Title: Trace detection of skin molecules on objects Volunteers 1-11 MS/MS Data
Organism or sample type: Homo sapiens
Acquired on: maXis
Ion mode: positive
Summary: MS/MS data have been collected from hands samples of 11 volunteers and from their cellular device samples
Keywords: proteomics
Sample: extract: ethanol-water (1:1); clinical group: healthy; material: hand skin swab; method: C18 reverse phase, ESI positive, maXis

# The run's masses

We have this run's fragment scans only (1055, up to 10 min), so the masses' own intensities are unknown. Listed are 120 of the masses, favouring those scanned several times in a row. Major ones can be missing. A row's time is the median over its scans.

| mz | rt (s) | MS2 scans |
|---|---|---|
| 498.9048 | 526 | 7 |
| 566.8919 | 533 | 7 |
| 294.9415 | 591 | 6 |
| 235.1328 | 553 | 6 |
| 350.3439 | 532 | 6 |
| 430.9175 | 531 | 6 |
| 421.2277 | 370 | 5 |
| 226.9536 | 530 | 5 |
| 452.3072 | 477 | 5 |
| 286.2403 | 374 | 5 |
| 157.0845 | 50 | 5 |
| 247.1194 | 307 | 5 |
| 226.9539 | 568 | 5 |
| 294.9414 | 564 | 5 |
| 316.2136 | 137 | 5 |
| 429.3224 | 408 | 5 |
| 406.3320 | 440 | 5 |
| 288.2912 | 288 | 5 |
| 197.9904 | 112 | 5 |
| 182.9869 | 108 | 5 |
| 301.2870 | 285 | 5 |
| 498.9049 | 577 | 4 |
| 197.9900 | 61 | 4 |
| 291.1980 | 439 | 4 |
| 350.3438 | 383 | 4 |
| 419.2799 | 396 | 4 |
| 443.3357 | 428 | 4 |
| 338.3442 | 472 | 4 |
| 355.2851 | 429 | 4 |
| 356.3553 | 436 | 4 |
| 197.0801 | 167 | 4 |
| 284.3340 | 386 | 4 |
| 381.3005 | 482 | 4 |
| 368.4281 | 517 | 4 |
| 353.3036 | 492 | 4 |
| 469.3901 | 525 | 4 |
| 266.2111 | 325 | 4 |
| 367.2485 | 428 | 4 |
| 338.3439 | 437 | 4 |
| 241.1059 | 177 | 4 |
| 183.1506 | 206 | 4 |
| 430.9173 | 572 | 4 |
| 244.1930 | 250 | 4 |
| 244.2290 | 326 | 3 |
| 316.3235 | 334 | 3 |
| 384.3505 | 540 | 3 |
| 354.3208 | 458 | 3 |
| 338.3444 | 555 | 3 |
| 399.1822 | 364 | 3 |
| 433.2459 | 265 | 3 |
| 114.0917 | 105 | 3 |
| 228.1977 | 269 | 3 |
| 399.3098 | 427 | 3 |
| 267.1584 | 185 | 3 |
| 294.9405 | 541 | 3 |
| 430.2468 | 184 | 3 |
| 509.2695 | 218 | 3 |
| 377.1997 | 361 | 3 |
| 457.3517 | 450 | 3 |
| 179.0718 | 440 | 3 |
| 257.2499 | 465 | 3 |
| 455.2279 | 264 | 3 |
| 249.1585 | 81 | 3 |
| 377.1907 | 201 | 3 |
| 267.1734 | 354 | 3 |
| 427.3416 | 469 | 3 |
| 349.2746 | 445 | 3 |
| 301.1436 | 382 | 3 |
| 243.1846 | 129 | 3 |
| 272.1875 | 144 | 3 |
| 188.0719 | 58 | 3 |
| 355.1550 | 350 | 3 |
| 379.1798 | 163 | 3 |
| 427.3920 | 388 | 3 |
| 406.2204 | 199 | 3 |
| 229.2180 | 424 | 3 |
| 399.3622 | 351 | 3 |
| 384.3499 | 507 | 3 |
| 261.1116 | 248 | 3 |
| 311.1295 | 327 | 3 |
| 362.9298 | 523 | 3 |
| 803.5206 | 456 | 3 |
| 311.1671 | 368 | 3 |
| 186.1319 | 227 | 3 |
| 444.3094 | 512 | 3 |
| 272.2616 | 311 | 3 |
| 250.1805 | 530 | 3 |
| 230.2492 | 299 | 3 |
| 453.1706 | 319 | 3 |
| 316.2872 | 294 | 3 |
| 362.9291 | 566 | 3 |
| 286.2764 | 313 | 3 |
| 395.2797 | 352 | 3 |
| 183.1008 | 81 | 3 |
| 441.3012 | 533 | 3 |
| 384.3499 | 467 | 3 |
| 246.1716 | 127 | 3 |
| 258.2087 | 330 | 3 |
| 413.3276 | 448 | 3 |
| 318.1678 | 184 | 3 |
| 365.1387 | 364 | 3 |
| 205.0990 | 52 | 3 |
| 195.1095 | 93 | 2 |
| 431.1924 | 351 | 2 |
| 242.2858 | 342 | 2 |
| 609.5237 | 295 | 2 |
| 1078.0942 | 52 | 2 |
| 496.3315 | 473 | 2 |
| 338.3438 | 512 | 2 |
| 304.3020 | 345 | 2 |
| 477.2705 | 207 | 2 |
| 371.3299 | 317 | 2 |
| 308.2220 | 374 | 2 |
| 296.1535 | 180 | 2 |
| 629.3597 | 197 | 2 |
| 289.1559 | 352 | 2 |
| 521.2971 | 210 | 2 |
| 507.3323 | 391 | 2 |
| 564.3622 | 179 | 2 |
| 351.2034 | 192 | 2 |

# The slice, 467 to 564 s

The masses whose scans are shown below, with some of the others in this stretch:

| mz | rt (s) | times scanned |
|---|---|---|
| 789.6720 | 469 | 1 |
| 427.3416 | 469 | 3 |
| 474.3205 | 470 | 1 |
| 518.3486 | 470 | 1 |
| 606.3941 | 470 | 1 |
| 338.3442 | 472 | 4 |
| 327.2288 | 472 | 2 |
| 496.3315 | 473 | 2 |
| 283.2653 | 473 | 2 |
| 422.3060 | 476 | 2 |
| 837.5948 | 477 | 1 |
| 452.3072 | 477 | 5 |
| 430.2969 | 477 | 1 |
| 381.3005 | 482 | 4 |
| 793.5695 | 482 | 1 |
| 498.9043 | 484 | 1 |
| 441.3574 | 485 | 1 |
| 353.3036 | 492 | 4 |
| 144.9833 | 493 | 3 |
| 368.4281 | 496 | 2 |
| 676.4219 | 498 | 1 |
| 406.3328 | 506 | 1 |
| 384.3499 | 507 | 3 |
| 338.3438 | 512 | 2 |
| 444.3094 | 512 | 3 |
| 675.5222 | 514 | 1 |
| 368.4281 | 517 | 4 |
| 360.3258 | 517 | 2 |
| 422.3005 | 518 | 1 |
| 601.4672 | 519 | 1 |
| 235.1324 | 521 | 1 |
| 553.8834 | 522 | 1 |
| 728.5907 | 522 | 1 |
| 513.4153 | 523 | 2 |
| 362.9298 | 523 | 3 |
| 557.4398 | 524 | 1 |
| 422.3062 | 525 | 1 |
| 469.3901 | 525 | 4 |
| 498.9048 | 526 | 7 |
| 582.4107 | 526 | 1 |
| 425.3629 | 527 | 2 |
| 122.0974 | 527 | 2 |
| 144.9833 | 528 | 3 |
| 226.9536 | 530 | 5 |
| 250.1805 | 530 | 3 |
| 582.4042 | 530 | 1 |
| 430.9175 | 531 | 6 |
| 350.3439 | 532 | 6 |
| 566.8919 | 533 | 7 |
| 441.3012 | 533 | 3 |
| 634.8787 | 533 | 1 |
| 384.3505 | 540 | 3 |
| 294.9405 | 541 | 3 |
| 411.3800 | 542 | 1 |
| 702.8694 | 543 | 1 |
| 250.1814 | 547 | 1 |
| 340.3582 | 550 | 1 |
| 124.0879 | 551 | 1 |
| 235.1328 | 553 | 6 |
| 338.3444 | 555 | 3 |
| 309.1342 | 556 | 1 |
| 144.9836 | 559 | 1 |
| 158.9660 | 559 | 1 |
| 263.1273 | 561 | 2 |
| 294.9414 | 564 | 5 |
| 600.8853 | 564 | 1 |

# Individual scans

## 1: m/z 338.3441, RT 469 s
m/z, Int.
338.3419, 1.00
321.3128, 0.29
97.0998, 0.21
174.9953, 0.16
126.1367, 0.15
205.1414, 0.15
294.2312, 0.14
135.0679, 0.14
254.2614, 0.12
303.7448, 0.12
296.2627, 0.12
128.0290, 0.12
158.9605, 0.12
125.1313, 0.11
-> The ion is C22H44NO+.

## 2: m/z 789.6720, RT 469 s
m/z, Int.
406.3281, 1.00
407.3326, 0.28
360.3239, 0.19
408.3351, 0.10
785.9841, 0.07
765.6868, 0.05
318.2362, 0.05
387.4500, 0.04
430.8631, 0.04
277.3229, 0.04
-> Tentative composition C46H90N2NaO6+.
Assigned peaks: m/z 406.3281 C23H45NNaO3+

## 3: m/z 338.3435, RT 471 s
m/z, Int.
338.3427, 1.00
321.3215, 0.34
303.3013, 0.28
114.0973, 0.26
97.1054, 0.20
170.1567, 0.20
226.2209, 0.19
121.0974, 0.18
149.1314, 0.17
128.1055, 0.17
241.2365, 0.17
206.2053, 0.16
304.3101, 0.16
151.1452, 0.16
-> Tentative composition C22H44NO+. This scan alone may not settle the call. Some main peaks are unassigned, so the spectrum may be mixed.

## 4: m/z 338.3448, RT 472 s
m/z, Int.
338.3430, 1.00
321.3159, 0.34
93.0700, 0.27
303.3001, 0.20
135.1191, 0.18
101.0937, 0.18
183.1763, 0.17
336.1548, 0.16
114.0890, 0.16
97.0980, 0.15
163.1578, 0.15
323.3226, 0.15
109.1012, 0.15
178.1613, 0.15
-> The ion is C22H44NO+. Some main peaks are unassigned, so the spectrum may be mixed.

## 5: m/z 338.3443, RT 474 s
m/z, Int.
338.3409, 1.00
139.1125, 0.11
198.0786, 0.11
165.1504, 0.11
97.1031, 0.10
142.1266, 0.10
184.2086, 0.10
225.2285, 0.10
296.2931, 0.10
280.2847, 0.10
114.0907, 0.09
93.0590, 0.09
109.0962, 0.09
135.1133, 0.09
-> Tentative composition C22H44NO+.

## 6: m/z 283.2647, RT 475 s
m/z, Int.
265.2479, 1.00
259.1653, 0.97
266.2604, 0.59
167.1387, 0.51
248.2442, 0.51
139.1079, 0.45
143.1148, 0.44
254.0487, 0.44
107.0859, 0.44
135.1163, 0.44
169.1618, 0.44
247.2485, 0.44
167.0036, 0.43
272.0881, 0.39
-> Tentative composition C18H35O2+. Some main peaks are unassigned, so the spectrum may be mixed.

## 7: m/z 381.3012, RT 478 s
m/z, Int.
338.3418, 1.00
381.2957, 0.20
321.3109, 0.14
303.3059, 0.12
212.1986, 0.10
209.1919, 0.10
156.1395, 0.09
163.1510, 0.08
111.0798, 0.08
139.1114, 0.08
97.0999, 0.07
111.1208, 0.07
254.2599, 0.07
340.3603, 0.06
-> The ion is C21H42NaO4+. Another ion of the same compound would help confirm this. Some main peaks are unassigned, so the spectrum may be mixed.

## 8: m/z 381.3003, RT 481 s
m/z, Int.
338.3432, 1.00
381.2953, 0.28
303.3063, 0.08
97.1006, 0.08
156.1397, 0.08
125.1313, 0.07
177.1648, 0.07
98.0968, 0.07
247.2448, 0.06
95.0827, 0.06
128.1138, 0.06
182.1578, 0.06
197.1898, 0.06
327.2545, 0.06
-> Tentative composition C21H42NaO4+. Another ion of the same compound would help confirm this. Some main peaks are unassigned, so the spectrum may be mixed.

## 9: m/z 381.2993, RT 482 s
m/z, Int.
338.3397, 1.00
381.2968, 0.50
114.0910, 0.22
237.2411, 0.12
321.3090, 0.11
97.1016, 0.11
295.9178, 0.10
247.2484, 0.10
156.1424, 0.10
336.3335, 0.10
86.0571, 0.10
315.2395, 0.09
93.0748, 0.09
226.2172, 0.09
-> Unassigned.

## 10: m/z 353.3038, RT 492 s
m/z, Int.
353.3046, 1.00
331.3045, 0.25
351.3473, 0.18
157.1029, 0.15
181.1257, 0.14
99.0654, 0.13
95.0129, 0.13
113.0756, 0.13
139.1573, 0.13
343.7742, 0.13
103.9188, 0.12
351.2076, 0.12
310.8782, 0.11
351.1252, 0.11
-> Unassigned.

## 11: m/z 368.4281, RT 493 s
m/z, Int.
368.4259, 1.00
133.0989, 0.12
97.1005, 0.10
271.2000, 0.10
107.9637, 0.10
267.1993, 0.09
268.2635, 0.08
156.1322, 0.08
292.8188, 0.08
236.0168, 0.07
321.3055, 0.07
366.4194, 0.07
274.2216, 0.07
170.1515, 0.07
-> Tentative composition C25H54N+.

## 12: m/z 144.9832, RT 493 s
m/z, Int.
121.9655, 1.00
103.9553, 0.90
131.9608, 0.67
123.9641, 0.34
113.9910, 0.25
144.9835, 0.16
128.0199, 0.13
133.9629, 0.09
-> Reads as inorganic or metal-containing ion.

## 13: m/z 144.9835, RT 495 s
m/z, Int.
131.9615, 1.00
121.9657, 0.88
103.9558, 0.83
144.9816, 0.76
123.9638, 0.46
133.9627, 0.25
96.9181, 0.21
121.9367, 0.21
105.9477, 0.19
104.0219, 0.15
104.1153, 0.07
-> Reads as inorganic or metal-containing ion.

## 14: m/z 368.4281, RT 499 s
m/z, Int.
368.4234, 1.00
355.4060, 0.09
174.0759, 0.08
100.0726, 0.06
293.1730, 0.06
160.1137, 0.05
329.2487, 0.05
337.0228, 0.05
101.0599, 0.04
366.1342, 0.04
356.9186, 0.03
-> Tentative composition C25H54N+.

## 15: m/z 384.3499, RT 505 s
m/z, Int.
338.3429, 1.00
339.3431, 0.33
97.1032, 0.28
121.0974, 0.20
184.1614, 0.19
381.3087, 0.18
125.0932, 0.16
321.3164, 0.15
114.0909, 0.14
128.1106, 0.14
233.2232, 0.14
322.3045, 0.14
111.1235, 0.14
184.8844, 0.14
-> The ion is C23H46NO3+. Some main peaks are unassigned, so the spectrum may be mixed.

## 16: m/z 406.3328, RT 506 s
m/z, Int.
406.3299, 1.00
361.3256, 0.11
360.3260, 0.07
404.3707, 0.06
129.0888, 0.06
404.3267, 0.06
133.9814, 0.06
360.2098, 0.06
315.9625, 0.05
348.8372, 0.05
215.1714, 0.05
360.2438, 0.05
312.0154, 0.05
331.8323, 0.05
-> The ion is C23H45NNaO3+. Another ion of the same compound would help confirm this.

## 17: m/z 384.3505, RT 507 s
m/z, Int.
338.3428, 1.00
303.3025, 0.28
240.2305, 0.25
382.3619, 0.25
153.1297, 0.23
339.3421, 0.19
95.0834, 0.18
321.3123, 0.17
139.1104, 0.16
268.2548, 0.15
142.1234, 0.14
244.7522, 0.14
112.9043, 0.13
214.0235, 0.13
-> The ion is C23H46NO3+. Some main peaks are unassigned, so the spectrum may be mixed.

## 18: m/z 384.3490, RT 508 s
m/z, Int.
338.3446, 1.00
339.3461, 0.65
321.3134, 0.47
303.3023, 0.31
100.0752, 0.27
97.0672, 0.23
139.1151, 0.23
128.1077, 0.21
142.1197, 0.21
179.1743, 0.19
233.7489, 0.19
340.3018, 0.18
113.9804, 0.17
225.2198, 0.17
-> Tentative composition C23H46NO3+. Some main peaks are unassigned, so the spectrum may be mixed.

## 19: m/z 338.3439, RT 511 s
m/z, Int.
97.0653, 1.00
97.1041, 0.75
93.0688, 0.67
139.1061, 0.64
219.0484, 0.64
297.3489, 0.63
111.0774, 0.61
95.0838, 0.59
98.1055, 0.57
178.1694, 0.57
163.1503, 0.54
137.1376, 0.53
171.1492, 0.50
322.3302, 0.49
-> No confident match or formula.

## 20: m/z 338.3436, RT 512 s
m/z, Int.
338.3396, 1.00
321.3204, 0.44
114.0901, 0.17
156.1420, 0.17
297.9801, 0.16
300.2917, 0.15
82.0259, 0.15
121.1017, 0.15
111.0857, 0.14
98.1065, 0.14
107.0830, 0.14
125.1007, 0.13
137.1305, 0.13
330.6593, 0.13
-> Tentative composition C22H44NO+. This scan alone may not settle the call. Some main peaks are unassigned, so the spectrum may be mixed.

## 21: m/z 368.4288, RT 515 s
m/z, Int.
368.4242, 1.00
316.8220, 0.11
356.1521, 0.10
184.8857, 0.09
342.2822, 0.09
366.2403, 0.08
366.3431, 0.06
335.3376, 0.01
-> Tentative composition C25H54N+.

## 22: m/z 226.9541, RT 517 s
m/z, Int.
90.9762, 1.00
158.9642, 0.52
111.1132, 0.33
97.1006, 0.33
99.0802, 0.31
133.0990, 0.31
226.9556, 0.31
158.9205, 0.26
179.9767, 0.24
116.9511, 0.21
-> Reads as salt cluster ion. This scan alone may not settle the call.

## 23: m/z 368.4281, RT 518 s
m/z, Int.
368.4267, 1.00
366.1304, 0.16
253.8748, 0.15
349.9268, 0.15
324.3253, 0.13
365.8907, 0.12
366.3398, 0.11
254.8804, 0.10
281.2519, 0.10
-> Tentative composition C25H54N+.

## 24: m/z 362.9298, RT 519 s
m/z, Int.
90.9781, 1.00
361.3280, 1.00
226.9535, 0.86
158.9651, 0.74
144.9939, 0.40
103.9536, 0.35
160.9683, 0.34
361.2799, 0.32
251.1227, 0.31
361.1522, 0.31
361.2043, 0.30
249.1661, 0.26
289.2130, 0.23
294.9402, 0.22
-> Reads as salt cluster ion. This scan alone may not settle the call.

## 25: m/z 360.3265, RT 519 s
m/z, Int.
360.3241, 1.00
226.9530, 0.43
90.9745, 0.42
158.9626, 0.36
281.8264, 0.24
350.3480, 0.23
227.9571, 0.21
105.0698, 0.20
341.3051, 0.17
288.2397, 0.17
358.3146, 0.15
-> Tentative composition C22H43NNaO+. Another ion of the same compound would help confirm this.

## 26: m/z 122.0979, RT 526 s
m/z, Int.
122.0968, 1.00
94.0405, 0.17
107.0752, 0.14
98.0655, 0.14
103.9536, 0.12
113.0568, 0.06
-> Tentative composition C8H12N+. This scan alone may not settle the call.

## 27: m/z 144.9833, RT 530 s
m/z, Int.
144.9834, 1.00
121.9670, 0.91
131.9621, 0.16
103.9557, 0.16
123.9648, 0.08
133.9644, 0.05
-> Reads as inorganic or metal-containing ion.

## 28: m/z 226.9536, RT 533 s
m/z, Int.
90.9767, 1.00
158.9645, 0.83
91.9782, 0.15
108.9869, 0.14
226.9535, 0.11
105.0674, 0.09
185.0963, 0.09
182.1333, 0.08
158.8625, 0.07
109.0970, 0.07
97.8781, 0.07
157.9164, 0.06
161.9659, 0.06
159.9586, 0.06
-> Reads as salt cluster ion.

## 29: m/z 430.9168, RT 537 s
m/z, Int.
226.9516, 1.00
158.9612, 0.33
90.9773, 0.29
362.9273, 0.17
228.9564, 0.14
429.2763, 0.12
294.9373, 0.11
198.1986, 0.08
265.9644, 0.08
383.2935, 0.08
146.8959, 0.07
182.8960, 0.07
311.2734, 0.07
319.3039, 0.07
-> Reads as salt cluster ion.

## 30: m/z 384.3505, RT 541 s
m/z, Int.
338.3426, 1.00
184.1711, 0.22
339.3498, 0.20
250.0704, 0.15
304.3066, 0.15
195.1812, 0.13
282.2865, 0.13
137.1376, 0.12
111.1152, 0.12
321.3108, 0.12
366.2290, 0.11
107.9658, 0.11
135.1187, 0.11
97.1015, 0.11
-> The ion is C23H46NO3+.

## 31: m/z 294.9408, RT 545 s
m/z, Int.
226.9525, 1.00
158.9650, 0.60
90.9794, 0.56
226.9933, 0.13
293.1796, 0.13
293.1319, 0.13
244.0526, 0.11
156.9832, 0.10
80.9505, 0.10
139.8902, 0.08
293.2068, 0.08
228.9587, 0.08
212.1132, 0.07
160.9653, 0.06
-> Reads as salt cluster ion.

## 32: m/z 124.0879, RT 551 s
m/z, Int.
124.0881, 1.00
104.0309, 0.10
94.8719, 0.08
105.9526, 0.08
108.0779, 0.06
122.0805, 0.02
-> Tentative composition C6H10N3+.

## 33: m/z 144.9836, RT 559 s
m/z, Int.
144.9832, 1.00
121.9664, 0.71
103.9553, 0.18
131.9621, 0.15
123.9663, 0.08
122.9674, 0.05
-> Reads as inorganic or metal-containing ion. This scan alone may not settle the call.

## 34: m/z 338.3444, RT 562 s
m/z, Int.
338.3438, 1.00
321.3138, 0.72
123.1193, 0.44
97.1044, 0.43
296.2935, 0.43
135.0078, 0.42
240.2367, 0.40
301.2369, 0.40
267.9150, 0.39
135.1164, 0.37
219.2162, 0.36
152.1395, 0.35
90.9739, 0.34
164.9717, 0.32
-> C22H44NO+; most likely C22H43NO as [M+H]+. No structure assigned. Some main peaks are unassigned, so the spectrum may be mixed.

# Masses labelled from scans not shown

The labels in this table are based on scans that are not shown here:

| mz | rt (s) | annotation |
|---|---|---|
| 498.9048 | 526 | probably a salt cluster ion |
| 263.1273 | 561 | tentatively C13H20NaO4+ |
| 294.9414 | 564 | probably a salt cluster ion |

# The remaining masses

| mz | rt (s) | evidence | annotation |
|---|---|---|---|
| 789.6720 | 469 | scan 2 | tentatively C46H90N2NaO6+ |
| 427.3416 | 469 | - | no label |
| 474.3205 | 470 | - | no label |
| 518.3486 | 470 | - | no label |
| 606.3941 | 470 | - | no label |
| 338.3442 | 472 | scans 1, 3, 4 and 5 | probably C22H44NO+ |
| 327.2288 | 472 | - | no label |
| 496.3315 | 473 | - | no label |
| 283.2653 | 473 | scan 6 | tentatively C18H35O2+ (the spectrum may be mixed) |
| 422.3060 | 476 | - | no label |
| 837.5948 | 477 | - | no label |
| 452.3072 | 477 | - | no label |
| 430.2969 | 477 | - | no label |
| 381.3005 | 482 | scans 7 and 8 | probably C21H42NaO4+ (the spectrum may be mixed) |
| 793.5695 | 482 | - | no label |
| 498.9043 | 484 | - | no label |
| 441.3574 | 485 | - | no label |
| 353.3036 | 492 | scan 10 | no label |
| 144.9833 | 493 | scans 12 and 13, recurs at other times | probably an inorganic or metal-containing ion (perhaps background, or a peak's tail) |
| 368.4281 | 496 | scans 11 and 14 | tentatively C25H54N+ |
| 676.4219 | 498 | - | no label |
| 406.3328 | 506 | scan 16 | probably C23H45NNaO3+ |
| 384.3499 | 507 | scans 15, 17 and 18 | probably C23H46NO3+ (the spectrum may be mixed) |
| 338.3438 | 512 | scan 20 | tentatively C22H44NO+ (the spectrum may be mixed) |
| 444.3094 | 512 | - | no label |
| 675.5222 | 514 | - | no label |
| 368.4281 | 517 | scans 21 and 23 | tentatively C25H54N+ |
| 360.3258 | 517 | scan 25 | tentatively C22H43NNaO+ |
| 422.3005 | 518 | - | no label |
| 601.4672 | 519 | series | probably a PEG-type polymer or detergent, in a series with steps of C2H4O |
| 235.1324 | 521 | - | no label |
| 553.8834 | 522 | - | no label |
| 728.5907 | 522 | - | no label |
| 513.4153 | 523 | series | probably a PEG-type polymer or detergent, in a series with steps of C2H4O |
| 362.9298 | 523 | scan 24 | probably a salt cluster ion |
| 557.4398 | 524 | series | probably a PEG-type polymer or detergent, in a series with steps of C2H4O |
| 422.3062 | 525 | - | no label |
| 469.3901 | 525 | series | probably a PEG-type polymer or detergent, in a series with steps of C2H4O |
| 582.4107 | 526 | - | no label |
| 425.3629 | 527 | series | probably a PEG-type polymer or detergent, in a series with steps of C2H4O |
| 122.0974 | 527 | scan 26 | tentatively C8H12N+ |
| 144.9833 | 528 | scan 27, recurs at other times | probably an inorganic or metal-containing ion (perhaps background, or a peak's tail) |
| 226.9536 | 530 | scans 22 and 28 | probably a salt cluster ion |
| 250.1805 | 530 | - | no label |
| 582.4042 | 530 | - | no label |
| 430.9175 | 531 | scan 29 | probably a salt cluster ion |
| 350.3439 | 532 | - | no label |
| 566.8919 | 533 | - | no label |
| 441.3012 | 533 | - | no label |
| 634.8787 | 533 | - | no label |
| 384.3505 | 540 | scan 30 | probably C23H46NO3+ |
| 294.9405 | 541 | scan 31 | probably a salt cluster ion |
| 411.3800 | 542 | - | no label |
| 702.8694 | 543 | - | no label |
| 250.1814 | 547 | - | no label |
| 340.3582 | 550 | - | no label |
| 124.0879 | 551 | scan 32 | tentatively C6H10N3+ |
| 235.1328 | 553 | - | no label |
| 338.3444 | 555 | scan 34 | probably C22H43NO [M+H]+ (the spectrum may be mixed) |
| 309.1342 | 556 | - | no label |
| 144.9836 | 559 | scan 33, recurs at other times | probably an inorganic or metal-containing ion (perhaps background, or a peak's tail) |
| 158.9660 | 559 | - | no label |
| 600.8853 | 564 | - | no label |